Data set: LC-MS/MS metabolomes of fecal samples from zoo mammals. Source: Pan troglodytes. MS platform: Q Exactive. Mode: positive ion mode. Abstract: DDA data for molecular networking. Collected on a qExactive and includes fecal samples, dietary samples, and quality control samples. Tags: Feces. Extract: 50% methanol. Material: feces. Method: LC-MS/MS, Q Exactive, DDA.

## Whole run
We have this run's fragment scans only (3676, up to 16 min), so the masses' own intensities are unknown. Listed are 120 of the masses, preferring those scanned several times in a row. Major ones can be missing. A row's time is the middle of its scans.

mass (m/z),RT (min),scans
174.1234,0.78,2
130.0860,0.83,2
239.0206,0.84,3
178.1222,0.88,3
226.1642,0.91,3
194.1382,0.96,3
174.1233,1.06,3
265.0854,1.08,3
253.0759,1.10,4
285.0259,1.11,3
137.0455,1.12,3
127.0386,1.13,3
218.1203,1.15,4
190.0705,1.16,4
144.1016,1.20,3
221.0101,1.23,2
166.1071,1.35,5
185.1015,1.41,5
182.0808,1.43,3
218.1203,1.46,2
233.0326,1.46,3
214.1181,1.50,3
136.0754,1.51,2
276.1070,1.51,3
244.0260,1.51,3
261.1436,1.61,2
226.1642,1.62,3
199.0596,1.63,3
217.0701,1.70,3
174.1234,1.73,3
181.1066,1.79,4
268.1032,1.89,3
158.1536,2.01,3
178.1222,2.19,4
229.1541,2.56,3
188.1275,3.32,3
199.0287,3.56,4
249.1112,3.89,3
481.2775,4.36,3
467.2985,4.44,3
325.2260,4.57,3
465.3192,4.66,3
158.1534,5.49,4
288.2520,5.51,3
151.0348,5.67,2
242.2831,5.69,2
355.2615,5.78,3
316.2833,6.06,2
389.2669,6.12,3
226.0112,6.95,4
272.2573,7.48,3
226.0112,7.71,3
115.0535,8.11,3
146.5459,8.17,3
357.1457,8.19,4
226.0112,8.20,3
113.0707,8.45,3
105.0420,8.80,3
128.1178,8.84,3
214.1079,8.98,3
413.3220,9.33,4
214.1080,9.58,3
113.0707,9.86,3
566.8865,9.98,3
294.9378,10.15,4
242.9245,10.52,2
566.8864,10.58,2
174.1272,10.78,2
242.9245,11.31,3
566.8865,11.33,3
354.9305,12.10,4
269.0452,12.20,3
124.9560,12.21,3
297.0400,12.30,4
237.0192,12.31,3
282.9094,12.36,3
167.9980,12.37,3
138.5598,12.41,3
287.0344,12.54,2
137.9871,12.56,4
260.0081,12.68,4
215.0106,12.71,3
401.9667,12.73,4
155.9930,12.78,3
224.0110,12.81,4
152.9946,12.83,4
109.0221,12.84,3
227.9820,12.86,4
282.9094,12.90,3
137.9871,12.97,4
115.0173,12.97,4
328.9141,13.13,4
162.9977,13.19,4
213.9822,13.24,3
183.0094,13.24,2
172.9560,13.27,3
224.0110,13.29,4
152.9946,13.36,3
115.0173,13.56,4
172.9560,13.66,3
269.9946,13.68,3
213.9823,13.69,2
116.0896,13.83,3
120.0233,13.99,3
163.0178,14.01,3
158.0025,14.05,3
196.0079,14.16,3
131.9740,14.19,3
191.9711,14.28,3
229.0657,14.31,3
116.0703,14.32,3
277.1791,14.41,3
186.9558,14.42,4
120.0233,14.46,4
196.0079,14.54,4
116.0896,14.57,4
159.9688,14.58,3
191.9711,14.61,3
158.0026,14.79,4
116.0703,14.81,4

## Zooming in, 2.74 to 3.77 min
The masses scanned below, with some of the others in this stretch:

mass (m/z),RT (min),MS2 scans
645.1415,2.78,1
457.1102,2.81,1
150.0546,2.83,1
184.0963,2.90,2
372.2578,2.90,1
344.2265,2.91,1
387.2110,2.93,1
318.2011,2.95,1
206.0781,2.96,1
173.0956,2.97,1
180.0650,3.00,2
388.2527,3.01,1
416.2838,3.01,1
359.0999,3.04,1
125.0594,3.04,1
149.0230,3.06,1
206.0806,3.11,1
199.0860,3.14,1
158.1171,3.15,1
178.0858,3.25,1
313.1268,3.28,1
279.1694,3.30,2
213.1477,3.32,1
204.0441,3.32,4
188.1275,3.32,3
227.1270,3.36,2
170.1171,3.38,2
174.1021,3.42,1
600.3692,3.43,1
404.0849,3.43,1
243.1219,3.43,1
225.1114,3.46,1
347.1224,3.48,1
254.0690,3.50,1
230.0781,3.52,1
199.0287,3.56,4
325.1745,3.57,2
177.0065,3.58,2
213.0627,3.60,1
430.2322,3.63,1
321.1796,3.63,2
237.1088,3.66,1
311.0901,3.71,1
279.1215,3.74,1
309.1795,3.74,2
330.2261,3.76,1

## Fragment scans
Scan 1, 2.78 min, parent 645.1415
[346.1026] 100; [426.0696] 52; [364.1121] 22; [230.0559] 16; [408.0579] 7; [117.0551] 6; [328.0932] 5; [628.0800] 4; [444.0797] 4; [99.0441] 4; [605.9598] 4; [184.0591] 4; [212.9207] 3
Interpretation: Likely CC(OP(=O)(O)OCC(O)C(O)C(O)Cn1c2nc(=O)[nH]c(=O)c-2cc2ccc(O)cc21)C(=O)NC(CCC(=O)O)C(=O)O (C24H29N4O15P, [M+H]+). Likely class: Carboxylic acids and derivatives.
Structure candidates for C24H29N4O15P [M+H]+, most likely first:
CC(OP(=O)(O)OCC(O)C(O)C(O)Cn1c2nc(=O)[nH]c(=O)c-2cc2ccc(O)cc21)C(=O)NC(CCC(=O)O)C(=O)O: 0.74
something else: 0.26
Peak assignments:
m/z 117.0551 C5H9O3+
m/z 230.0559 C11H8N3O3+
m/z 346.1026 C16H16N3O6+
m/z 408.0579 C16H15N3O8P+
m/z 426.0696 C16H17N3O9P+

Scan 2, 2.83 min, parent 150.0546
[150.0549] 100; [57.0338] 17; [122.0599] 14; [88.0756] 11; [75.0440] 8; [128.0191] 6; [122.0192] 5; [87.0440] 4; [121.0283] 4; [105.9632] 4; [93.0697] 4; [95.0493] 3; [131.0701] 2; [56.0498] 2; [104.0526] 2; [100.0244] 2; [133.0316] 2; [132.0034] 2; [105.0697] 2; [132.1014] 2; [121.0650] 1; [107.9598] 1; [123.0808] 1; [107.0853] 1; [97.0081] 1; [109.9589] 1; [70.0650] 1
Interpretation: Tentative composition C8H8NO2+.

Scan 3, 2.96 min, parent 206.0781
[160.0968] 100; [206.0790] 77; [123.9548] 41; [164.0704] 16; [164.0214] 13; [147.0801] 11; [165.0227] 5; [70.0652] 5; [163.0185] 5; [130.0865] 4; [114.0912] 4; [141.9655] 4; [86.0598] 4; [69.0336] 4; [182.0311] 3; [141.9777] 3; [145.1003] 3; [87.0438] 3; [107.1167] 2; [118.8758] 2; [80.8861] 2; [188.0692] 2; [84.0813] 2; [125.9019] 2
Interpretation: The ion is C9H13NNaO3+. This ion alone may not settle the call. Some main peaks are unassigned, so the spectrum may be mixed.

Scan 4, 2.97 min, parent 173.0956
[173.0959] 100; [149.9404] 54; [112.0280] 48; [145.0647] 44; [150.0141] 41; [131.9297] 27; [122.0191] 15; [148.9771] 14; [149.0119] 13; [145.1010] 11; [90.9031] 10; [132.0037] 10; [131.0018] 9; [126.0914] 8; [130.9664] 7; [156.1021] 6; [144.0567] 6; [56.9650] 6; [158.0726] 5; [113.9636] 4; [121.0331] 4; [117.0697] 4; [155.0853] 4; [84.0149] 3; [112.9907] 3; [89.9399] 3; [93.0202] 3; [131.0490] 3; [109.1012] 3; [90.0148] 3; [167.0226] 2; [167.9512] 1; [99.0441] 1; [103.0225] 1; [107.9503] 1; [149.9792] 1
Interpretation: The ion is C12H13O+. This scan alone may not settle the call. Some main peaks are unassigned, so the spectrum may be mixed.

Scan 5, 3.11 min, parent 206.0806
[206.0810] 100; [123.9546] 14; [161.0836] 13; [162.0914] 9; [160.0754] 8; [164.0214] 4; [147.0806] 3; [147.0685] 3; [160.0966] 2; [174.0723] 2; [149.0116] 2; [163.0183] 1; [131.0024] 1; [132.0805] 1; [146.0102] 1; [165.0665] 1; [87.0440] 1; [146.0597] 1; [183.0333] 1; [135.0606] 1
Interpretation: C11H12NO3+; most likely C11H11NO3 as [M+H]+. No structure assigned.
Peak assignments:
m/z 87.0440 C4H7O2+ (loss of C7H5NO)
m/z 132.0805 C9H10N+ (loss of C2H2O3)
m/z 146.0597 C9H8NO+ (loss of C2H4O2)
m/z 147.0685 C9H9NO+•
m/z 147.0806 C10H11O+ (loss of CHNO2)
m/z 160.0754 C10H10NO+ (loss of CH2O2)
m/z 161.0836 C10H11NO+•
m/z 162.0914 C10H12NO+ (loss of CO2)
m/z 206.0810 C11H12NO3+ (precursor)

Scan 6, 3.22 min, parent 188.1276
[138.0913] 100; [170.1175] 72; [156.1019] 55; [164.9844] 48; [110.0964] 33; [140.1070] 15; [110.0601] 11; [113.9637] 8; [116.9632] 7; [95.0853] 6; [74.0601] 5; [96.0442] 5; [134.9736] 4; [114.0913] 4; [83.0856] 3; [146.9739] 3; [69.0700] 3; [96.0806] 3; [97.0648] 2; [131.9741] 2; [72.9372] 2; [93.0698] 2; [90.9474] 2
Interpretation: C9H18NO3+; most likely C9H17NO3 as [M+H]+. No structure assigned.
Peak assignments:
m/z 74.0601 C3H8NO+ (loss of C6H10O2)
m/z 95.0853 C7H11+ (loss of C2H7NO3)
m/z 96.0442 C5H6NO+
m/z 110.0601 C6H8NO+
m/z 110.0964 C7H12N+ (loss of C2H6O3)
m/z 138.0913 C8H12NO+
m/z 140.1070 C8H14NO+ (loss of CH4O2)
m/z 156.1019 C8H14NO2+ (loss of CH4O)
m/z 170.1175 C9H16NO2+ (loss of H2O)

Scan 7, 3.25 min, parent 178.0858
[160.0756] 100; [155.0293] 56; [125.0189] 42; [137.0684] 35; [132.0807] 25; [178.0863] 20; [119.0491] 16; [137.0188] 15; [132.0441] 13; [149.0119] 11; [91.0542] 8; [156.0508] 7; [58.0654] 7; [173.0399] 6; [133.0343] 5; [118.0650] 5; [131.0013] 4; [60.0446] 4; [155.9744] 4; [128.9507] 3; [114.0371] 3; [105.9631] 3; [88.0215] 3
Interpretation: C10H12NO2+; most likely C10H11NO2 as [M+H]+. No structure assigned.

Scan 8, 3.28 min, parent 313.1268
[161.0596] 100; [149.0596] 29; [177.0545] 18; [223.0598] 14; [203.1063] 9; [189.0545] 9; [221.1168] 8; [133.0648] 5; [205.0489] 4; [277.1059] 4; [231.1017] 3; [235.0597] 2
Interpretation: C15H21O7+; most likely C15H20O7 as [M+H]+. No structure assigned.
Peak assignments:
m/z 133.0648 C9H9O+ (loss of C6H12O6)
m/z 149.0596 C9H9O2+ (loss of C6H12O5)
m/z 161.0596 C10H9O2+ (loss of C5H12O5)
m/z 177.0545 C10H9O3+ (loss of C5H12O4)
m/z 203.1063 C13H15O2+ (loss of C2H6O5)
m/z 221.1168 C13H17O3+ (loss of C2H4O4)
m/z 223.0598 C11H11O5+ (loss of C4H10O2)

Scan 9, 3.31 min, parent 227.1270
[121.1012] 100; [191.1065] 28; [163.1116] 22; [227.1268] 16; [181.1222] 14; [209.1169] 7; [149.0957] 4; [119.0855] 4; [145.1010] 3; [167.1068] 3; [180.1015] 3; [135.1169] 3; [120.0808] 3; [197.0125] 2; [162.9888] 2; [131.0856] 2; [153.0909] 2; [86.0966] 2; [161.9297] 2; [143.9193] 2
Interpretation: The ion is C12H19O4+.
Structure candidates for C12H18O4 [M+H]+, most likely first:
12-hydroxyjasmonic acid, O=C(O)CC1CCC(=O)C1CC=CCCO: 0.14
5-[4-(5-oxooxolan-2-yl)butyl]oxolan-2-one, O=C1CCC(CCCCC2CCC(=O)O2)O1: 0.14
something else: 0.72
Peak assignments:
m/z 121.1012 C9H13+ (loss of C3H6O4)
m/z 149.0957 C10H13O+ (loss of C2H6O3)
m/z 163.1116 C11H15O+ (loss of CH2O2 + H2O)
m/z 181.1222 C11H17O2+ (loss of CH2O2)
m/z 191.1065 C12H15O2+ (loss of 2 H2O)
m/z 209.1169 C12H17O3+ (loss of H2O)
m/z 227.1268 C12H19O4+ (precursor)

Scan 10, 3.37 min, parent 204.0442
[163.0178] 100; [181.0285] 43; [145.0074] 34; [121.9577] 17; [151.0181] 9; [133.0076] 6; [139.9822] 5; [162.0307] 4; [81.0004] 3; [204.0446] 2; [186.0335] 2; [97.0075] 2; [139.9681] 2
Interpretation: The ion is C14H6NO+. May be an in-source fragment.

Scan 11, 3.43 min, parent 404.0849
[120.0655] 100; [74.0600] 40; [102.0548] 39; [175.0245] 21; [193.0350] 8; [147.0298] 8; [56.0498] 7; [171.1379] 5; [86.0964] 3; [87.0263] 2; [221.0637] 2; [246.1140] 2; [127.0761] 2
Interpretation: Small ions: 171.1379 C10H19O2+, 120.0655 C4H10NO3+, 102.0548 C4H8NO2+, 74.0600 C3H8NO+, 56.0498 C3H6N+.

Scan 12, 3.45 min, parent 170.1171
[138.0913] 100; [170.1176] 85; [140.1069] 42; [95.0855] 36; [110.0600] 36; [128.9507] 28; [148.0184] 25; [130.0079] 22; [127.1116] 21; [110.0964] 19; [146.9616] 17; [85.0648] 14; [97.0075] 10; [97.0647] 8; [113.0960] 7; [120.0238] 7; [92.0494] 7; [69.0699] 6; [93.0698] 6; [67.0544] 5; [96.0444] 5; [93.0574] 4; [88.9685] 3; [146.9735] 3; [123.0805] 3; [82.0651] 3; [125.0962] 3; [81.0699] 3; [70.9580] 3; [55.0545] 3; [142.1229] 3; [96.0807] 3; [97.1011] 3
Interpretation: The ion is C9H16NO2+.
Peak assignments:
m/z 67.0544 C5H7+ (loss of C4H9NO2)
m/z 69.0699 C5H9+ (loss of C4H7NO2)
m/z 85.0648 C5H9O+ (loss of C4H7NO)
m/z 92.0494 C6H6N+
m/z 93.0698 C7H9+ (loss of C2H7NO2)
m/z 95.0855 C7H11+ (loss of C2H5NO2)
m/z 96.0444 C5H6NO+ (loss of C4H10O)
m/z 97.0647 C6H9O+ (loss of C3H7NO)
m/z 110.0600 C6H8NO+ (loss of C3H8O)
m/z 110.0964 C7H12N+ (loss of C2H4O2)
m/z 113.0960 C7H13O+ (loss of C2H3NO)
m/z 127.1116 C8H15O+ (loss of HNCO)
m/z 138.0913 C8H12NO+ (loss of CH4O)
m/z 140.1069 C8H14NO+ (loss of CH2O)
m/z 170.1176 C9H16NO2+ (precursor)

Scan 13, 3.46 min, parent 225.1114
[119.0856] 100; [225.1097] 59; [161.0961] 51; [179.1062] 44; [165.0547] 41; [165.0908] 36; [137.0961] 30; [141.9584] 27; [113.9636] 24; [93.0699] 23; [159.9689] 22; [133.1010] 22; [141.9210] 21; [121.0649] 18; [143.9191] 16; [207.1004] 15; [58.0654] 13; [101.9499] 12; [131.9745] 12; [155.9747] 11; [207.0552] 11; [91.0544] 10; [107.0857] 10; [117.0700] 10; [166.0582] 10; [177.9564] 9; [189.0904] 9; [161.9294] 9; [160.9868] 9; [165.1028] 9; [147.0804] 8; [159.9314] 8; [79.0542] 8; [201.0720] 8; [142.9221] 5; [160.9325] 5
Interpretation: Neutral losses: CH2O2 to 179.1062, C2H4O2 to 165.0908, CH2O2 + H2O to 161.0961, C5H8O4 to 93.0699. Small ions: 165.1028 C9H13N2O+, 137.0961 C9H13O+, 133.1010 C10H13+, 121.0649 C8H9O+, 119.0856 C9H11+, 117.0700 C9H9+, 107.0857 C8H11+, 93.0699 C7H9+, 91.0544 C7H7+, 79.0542 C6H7+, 58.0654 C3H8N+.

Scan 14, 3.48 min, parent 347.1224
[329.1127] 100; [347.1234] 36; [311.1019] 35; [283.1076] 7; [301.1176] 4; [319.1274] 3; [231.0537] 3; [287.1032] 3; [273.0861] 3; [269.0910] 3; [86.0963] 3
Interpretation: C17H19N2O6+; most likely C17H18N2O6 as [M+H]+. No structure assigned.
Structure candidates for C17H18N2O6 [M+H]+, most likely first:
O=Cc1cc(CCC(=O)O)c(Cc2[nH]c(C=O)cc2CCC(=O)O)[nH]1: 0.21
something else: 0.79
Peak assignments:
m/z 283.1076 C16H15N2O3+ (loss of CH2O2 + H2O)
m/z 301.1176 C16H17N2O4+ (loss of CH2O2)
m/z 311.1019 C17H15N2O4+ (loss of 2 H2O)
m/z 329.1127 C17H17N2O5+ (loss of H2O)
m/z 347.1234 C17H19N2O6+ (precursor)

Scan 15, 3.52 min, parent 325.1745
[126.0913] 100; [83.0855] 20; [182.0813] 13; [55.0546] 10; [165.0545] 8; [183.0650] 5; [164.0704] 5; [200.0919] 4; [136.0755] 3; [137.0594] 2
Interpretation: Tentative composition C16H25N2O5+.
Peak assignments:
m/z 55.0546 C4H7+
m/z 83.0855 C6H11+
m/z 126.0913 C7H12NO+ (loss of C9H13NO4)
m/z 164.0704 C9H10NO2+ (loss of C7H15NO3)
m/z 165.0545 C9H9O3+ (loss of C7H16N2O2)
m/z 182.0813 C9H12NO3+ (loss of C7H13NO2)
m/z 183.0650 C9H11O4+ (loss of C7H14N2O)
m/z 200.0919 C9H14NO4+ (loss of C7H11NO)

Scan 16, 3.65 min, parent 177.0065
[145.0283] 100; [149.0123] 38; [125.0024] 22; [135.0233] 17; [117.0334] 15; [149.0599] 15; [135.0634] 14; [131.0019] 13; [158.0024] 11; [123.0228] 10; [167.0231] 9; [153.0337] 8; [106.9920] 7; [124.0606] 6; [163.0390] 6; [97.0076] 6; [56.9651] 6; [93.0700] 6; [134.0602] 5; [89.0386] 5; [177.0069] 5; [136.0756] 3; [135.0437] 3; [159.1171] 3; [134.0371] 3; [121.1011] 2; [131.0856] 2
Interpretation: Reads as calcium adduct ion (CaC5H8NO2Na+).

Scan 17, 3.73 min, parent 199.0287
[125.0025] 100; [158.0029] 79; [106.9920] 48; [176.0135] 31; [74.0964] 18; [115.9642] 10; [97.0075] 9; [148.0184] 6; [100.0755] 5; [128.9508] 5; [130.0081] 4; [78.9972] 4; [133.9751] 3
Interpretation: No confident match or formula.

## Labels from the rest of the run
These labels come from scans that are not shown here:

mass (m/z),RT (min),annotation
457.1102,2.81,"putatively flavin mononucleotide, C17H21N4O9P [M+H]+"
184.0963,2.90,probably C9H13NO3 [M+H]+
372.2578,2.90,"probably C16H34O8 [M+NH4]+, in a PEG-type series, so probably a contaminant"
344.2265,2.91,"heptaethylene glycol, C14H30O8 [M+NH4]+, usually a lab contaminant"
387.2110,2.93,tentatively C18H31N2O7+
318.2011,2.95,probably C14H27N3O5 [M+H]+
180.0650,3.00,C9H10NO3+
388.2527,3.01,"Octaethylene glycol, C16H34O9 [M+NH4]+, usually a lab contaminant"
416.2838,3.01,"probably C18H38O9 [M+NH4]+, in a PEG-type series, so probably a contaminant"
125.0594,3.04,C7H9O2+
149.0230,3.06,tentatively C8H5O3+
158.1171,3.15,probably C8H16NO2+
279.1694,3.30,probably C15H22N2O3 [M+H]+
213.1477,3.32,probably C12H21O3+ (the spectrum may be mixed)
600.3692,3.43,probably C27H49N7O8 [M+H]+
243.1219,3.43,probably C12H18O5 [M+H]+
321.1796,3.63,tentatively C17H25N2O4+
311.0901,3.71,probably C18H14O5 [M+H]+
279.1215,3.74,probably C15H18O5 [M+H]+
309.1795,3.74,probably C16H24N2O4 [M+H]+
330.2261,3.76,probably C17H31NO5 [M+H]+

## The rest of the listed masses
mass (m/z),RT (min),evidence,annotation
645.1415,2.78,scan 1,"likely CC(OP(=O)(O)OCC(O)C(O)C(O)Cn1c2nc(=O)[nH]c(=O)c-2cc2ccc(O)cc21)C(=O)NC(CCC(=O)O)C(=O)O, C24H29N4O15P [M+H]+"
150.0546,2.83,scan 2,tentatively C8H8NO2+
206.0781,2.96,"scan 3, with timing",probably [M+Na]+ of the molecule that gives 184.0963 (C9H13NO3)
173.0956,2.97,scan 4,probably C12H13O+ (the spectrum may be mixed)
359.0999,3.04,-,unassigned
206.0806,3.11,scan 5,probably C11H11NO3 [M+H]+
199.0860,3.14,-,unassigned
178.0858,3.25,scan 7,probably C10H11NO2 [M+H]+
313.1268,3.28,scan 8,probably C15H20O7 [M+H]+
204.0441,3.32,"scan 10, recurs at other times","probably C14H6NO+ (perhaps background, or a peak's tail)"
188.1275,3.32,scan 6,probably C9H17NO3 [M+H]+
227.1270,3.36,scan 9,C12H19O4+
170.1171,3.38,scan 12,C9H16NO2+
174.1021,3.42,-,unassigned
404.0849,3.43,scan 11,unassigned
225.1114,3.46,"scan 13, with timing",probably [M+H-H2O]+ of the molecule that gives 243.1219 (C12H18O5)
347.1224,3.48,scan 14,probably C17H18N2O6 [M+H]+
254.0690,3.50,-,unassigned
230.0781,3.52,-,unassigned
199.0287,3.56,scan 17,unassigned
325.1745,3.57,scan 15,tentatively C16H25N2O5+
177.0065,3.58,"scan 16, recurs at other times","probably a calcium adduct ion (perhaps background, or a peak's tail)"
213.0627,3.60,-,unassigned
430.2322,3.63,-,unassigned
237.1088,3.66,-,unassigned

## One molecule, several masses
- At 2.90 min, 2 masses probably come from one molecule, C9H13NO3: 184.0963 [M+H]+ and 206.0781 [M+Na]+.
- At 3.43 min, 2 masses probably come from one molecule, C12H18O5: 243.1219 [M+H]+ and 225.1114 [M+H-H2O]+.